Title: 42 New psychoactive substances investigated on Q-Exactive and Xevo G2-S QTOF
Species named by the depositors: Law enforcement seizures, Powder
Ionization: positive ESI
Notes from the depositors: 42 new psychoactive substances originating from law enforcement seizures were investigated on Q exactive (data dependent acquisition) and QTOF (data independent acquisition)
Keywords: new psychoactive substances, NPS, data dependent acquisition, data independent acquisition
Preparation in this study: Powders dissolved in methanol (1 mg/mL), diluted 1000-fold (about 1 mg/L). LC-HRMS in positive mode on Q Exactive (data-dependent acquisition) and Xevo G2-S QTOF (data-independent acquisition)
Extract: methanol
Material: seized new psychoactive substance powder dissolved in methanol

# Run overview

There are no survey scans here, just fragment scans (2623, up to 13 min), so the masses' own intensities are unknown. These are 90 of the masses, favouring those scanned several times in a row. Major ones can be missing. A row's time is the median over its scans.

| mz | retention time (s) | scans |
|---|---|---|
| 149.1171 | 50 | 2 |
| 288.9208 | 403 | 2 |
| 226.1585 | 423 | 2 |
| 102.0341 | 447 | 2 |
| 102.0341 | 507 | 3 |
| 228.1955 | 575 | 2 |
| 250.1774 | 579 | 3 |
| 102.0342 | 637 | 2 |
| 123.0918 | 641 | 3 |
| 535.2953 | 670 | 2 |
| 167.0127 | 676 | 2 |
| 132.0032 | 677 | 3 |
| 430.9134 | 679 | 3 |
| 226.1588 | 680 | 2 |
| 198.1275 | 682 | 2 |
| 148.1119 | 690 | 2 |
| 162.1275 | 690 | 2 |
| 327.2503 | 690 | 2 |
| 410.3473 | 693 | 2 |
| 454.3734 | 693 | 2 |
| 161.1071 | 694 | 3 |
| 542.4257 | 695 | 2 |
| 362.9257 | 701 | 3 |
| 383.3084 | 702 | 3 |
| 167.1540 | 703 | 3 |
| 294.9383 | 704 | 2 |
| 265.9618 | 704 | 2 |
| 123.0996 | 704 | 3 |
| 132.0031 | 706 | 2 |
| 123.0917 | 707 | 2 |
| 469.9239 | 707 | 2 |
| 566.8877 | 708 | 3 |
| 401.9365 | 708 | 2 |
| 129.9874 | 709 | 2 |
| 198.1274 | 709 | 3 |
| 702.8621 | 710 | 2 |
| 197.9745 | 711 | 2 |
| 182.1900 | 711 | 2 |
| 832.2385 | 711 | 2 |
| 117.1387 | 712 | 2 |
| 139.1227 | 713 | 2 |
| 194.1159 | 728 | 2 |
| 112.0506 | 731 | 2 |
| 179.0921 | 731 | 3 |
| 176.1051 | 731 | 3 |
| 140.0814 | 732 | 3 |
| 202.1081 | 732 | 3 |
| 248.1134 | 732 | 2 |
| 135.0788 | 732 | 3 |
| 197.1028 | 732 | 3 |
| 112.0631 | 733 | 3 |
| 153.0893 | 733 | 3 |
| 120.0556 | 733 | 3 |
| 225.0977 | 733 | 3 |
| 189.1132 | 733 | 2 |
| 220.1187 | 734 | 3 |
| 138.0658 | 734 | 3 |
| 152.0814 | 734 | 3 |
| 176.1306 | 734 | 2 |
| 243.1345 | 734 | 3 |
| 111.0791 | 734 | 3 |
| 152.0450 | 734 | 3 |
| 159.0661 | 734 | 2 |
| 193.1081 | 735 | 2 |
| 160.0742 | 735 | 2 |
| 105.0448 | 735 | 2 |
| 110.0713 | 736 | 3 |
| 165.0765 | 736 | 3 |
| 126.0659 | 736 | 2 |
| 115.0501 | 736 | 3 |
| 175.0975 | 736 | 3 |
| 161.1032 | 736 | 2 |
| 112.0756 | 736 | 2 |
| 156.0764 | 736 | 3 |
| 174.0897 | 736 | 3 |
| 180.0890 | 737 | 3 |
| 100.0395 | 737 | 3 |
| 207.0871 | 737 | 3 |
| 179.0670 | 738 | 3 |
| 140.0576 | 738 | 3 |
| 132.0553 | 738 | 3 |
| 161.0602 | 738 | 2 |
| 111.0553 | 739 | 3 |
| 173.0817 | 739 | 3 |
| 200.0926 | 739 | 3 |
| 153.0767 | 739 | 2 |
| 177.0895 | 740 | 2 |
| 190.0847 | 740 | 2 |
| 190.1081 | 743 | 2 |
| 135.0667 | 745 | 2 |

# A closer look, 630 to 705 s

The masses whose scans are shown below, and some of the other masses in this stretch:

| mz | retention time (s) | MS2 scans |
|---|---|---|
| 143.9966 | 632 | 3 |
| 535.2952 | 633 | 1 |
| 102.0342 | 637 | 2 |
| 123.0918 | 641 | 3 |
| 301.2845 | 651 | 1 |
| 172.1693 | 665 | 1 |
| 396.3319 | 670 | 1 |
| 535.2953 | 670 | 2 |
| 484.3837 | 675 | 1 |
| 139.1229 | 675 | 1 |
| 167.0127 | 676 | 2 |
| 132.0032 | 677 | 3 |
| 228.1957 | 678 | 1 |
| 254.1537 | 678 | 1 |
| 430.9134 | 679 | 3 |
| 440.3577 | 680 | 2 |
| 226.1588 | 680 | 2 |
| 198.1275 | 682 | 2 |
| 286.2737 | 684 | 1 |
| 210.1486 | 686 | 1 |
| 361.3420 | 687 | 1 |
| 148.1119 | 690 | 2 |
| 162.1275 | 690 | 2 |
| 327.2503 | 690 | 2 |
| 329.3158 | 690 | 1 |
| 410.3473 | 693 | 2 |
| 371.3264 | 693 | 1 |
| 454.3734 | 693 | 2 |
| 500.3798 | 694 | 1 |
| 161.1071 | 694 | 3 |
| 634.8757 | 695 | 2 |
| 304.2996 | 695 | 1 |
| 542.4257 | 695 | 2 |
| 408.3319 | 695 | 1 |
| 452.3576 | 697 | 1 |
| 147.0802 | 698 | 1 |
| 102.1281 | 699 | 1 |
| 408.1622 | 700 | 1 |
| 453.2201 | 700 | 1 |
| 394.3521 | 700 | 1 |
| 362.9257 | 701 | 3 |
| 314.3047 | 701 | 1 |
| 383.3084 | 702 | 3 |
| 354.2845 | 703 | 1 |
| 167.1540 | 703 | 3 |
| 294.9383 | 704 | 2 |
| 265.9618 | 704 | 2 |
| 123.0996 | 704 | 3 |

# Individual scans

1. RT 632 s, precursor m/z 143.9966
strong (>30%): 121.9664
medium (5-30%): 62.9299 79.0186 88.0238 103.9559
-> Likely inorganic or metal-containing ion. A better scan would help confirm this.

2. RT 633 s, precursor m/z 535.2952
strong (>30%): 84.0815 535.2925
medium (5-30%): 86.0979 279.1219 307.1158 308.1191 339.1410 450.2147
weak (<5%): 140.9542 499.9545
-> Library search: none. No formula scored well. Low-mass fragments fit 86.0979 C5H12N+, 84.0815 C5H10N+. Commonly read as 86.0979 (leucine or isoleucine immonium), 84.0815 (lysine or pipecolate immonium), though other structures fit.

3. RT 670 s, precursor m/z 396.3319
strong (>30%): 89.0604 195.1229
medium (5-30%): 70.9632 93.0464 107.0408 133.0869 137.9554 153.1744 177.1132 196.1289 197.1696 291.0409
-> C20H46NO6+; most likely C20H42O6 as [M+NH4]+. No structure assigned.
Ranked candidates for C20H42O6 [M+NH4]+:
- OCCCCCCCCCCCCOCCOCCOCCOCCO: 11%
- CCCCCCCCCCCC(O)OCCOCCOCCOCCO (in silico): 3%
- none of these: 86%
Peak assignments:
- 89.0604 C4H9O2+
- 133.0869 C6H13O3+
- 177.1132 C8H17O4+
- 195.1229 C8H19O5+

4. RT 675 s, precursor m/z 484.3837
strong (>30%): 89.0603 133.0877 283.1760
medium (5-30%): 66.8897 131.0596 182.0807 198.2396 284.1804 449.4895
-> C24H54NO8+; most likely C24H50O8 as [M+NH4]+. No structure assigned.
Ranked candidates for C24H50O8 [M+NH4]+:
- OCCCCCCCCCCCCOCCOCCOCCOCCOCCOCCO: 26%
- CCCCCCCCCCC(O)COCCOCCOCCOCCOCCOCCO: 6%
- none of these: 68%
Peak assignments:
- 89.0603 C4H9O2+
- 133.0877 C6H13O3+
- 182.0807 C9H12NO3+
- 283.1760 C12H27O7+

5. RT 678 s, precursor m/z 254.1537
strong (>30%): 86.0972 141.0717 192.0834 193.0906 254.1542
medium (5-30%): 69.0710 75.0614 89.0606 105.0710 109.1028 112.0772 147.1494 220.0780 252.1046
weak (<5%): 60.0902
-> C17H20NO+; most likely C17H19NO as [M+H]+. No structure assigned.
Peak assignments:
- 69.0710 C5H9+
- 86.0972 C5H12N+
- 105.0710 C8H9+
- 109.1028 C8H13+
- 112.0772 C6H10NO+
- 141.0717 C11H9+
- 254.1542 C17H20NO+ precursor

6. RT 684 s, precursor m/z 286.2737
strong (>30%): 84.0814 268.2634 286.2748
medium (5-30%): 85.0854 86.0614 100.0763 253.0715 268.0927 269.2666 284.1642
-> The ion is C17H36NO2+.
Peak assignments:
- 84.0814 C5H10N+
- 86.0614 C4H8NO+
- 100.0763 C5H10NO+
- 268.2634 C17H34NO+
- 286.2748 C17H36NO2+ precursor

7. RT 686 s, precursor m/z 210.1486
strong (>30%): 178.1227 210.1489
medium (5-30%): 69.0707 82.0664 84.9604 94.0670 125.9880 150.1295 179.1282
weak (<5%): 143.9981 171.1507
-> C12H20NO2+; most likely C12H19NO2 as [M+H]+. No structure assigned.
Peak assignments:
- 69.0707 C5H9+
- 82.0664 C5H8N+
- 94.0670 C6H8N+
- 150.1295 C10H16N+
- 178.1227 C11H16NO+
- 210.1489 C12H20NO2+ precursor

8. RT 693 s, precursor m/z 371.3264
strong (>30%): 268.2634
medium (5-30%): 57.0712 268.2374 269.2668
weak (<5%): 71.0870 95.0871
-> Myristamidopropyl betaine, C21H43N2O3, [M]+, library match (level 2). SMILES CCCCCCCCCCCCCC(=O)NCCC[N+](C)(C)CC(=O)O Branching and double-bond position are not determined by this spectrum.
Peak assignments:
- 57.0712 C4H9+
- 71.0870 C5H11+
- 95.0871 C7H11+
- 268.2634 C17H34NO+

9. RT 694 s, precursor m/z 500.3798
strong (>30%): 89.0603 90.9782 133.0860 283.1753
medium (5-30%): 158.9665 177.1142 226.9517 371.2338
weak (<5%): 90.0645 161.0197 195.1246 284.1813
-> C24H54NO9+; most likely C24H50O9 as [M+NH4]+. No structure assigned. Class: Organooxygen compounds.
Peak assignments:
- 89.0603 C4H9O2+
- 133.0860 C6H13O3+
- 177.1142 C8H17O4+
- 195.1246 C8H19O5+
- 283.1753 C12H27O7+

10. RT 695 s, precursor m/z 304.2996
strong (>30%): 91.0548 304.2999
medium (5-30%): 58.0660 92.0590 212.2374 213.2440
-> Benzododecinium, CCCCCCCCCCCC[N+](C)(C)Cc1ccccc1 or a close isomer (C21H38N, [M]+). Class: Benzene and substituted derivatives.
Peak assignments:
- 58.0660 C3H8N+
- 91.0548 C7H7+
- 212.2374 C14H30N+
- 304.2999 C21H38N+ precursor

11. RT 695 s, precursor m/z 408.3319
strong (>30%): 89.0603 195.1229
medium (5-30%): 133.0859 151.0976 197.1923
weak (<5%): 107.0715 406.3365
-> C21H46NO6+; most likely C21H42O6 as [M+NH4]+. No structure assigned.
Peak assignments:
- 107.0715 C4H11O3+
- 151.0976 C6H15O4+
- 195.1229 C8H19O5+
- 197.1923 C13H25O+

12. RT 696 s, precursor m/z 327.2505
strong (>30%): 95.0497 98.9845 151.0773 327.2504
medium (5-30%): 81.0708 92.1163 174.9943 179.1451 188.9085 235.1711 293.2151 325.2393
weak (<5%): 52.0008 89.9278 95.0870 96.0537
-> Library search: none. No formula scored well. Low-mass fragments fit 95.0870 C7H11+, 81.0708 C6H9+.

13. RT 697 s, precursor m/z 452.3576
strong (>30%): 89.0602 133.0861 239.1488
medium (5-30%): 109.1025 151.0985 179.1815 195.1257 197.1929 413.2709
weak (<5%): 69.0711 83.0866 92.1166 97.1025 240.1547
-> C23H50NO7+; most likely C23H46O7 as [M+NH4]+. No structure assigned.
Peak assignments:
- 69.0711 C5H9+
- 83.0866 C6H11+
- 89.0602 C4H9O2+
- 97.1025 C7H13+
- 109.1025 C8H13+
- 133.0861 C6H13O3+
- 151.0985 C6H15O4+
- 179.1815 C13H23+
- 239.1488 C10H23O6+

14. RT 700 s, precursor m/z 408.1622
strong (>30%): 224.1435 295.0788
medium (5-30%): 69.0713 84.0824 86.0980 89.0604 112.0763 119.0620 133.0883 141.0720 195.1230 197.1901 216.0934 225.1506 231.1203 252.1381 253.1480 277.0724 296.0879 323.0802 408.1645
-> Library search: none. Formula candidates: C18H27NNaO8+, score 0.11. Low-mass fragments fit 89.0604 C4H9O2+, 86.0980 C5H12N+, 84.0824 C5H10N+, 69.0713 C5H9+. Commonly read as 89.0604 (polyethylene glycol unit), 86.0980 (leucine or isoleucine immonium), though other structures fit.

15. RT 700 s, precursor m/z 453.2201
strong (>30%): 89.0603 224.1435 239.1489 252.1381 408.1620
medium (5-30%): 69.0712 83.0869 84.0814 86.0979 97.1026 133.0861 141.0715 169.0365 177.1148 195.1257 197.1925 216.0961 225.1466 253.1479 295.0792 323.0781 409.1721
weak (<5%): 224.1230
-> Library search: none. No formula scored well. Losses from the precursor: C2H7N to 408.1620. Low-mass fragments fit 141.0715 C11H9+, 97.1026 C7H13+, 89.0603 C4H9O2+, 86.0979 C5H12N+, 84.0814 C5H10N+, 83.0869 C6H11+, 69.0712 C5H9+. Commonly read as 89.0603 (polyethylene glycol unit), though other structures fit.

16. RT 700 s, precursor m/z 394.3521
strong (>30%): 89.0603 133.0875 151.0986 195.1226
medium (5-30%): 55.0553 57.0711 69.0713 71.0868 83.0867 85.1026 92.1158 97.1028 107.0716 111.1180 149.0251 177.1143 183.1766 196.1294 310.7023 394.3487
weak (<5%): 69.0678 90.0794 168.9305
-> C21H48NO5+; most likely C21H44O5 as [M+NH4]+. No structure assigned. Class: Organooxygen compounds.
Ranked candidates for C21H44O5 [M+NH4]+:
- 2-[2-[2-(2-tridecoxyethoxy)ethoxy]ethoxy]ethanol, CCCCCCCCCCCCCOCCOCCOCCOCCO: 13%
- 2-[2-[2-(2-tridecan-7-yloxyethoxy)ethoxy]ethoxy]ethanol, CCCCCCC(CCCCCC)OCCOCCOCCOCCO: 6%
- CCCCCCCCCCCC(C)OCCOCCOCCOCCO (in silico): 4%
- none of these: 77%
Peak assignments:
- 55.0553 C4H7+
- 57.0711 C4H9+
- 69.0713 C5H9+
- 71.0868 C5H11+
- 83.0867 C6H11+
- 85.1026 C6H13+
- 97.1028 C7H13+
- 107.0716 C4H11O3+
- 111.1180 C8H15+
- 183.1766 C12H23O+
- 195.1226 C8H19O5+

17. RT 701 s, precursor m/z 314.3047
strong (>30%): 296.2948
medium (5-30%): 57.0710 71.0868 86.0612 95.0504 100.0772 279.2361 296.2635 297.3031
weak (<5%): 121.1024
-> C19H40NO2+; most likely C19H39NO2 as [M+H]+. No structure assigned.
Peak assignments:
- 57.0710 C4H9+
- 71.0868 C5H11+
- 86.0612 C4H8NO+
- 95.0504 C6H7O+
- 100.0772 C5H10NO+
- 121.1024 C9H13+
- 296.2948 C19H38NO+

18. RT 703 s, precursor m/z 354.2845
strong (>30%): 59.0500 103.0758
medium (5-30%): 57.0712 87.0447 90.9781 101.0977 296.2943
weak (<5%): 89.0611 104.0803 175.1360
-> C17H40NO6+; most likely C17H36O6 as [M+NH4]+. No structure assigned. Class: Organooxygen compounds.
Ranked candidates for C17H36O6 [M+NH4]+:
- CCCCOCCOCCOCOCCOCCOCCCC: 42%
- none of these: 58%
Peak assignments:
- 57.0712 C4H9+
- 59.0500 C3H7O+
- 87.0447 C4H7O2+
- 89.0611 C4H9O2+
- 101.0977 C6H13O+
- 103.0758 C5H11O2+

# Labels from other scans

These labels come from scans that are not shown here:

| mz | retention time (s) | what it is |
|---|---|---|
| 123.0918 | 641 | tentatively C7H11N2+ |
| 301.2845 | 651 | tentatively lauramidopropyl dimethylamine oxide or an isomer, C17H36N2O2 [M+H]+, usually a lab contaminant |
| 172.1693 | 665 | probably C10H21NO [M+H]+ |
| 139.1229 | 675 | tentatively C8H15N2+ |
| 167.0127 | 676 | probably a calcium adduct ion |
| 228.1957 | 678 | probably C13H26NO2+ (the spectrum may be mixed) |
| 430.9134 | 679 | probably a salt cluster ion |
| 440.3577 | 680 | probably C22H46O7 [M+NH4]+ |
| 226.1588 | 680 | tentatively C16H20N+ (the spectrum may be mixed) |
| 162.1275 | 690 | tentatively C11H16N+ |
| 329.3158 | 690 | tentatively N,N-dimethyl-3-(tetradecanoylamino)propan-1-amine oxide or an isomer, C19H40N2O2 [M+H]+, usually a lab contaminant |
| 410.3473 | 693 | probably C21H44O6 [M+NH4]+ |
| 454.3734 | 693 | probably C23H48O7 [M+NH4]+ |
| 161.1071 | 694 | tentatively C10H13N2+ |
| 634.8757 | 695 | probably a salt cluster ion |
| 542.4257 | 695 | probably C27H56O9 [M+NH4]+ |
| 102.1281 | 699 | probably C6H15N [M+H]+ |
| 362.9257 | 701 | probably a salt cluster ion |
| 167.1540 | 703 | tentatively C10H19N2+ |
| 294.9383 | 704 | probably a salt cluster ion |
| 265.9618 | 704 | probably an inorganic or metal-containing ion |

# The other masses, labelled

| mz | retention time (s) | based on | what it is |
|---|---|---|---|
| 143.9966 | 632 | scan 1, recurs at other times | probably an inorganic or metal-containing ion (perhaps background, or a peak's tail) |
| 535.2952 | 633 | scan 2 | unassigned |
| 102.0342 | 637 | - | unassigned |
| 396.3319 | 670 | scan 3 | probably C20H42O6 [M+NH4]+ |
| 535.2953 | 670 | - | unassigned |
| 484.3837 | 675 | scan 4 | probably C24H50O8 [M+NH4]+ |
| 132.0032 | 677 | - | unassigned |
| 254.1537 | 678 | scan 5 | probably C17H19NO [M+H]+ |
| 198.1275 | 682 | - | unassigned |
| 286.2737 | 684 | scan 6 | C17H36NO2+ |
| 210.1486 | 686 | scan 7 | probably C12H19NO2 [M+H]+ |
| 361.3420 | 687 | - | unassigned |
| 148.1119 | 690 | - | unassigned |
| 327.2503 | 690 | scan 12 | unassigned |
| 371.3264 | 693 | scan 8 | putatively Myristamidopropyl betaine or an isomer, C21H43N2O3 [M]+, usually a lab contaminant |
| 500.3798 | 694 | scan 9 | probably C24H50O9 [M+NH4]+ |
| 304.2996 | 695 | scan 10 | Benzododecinium or an isomer, C21H38N [M]+, usually a lab contaminant |
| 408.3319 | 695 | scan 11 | probably C21H42O6 [M+NH4]+ |
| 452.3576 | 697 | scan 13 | probably C23H46O7 [M+NH4]+ |
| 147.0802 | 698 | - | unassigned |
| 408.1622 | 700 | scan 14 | unassigned |
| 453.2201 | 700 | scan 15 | unassigned |
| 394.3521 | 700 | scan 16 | probably C21H44O5 [M+NH4]+ |
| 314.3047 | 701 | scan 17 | probably C19H39NO2 [M+H]+ |
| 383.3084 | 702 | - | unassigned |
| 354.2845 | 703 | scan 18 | probably C17H36O6 [M+NH4]+ |
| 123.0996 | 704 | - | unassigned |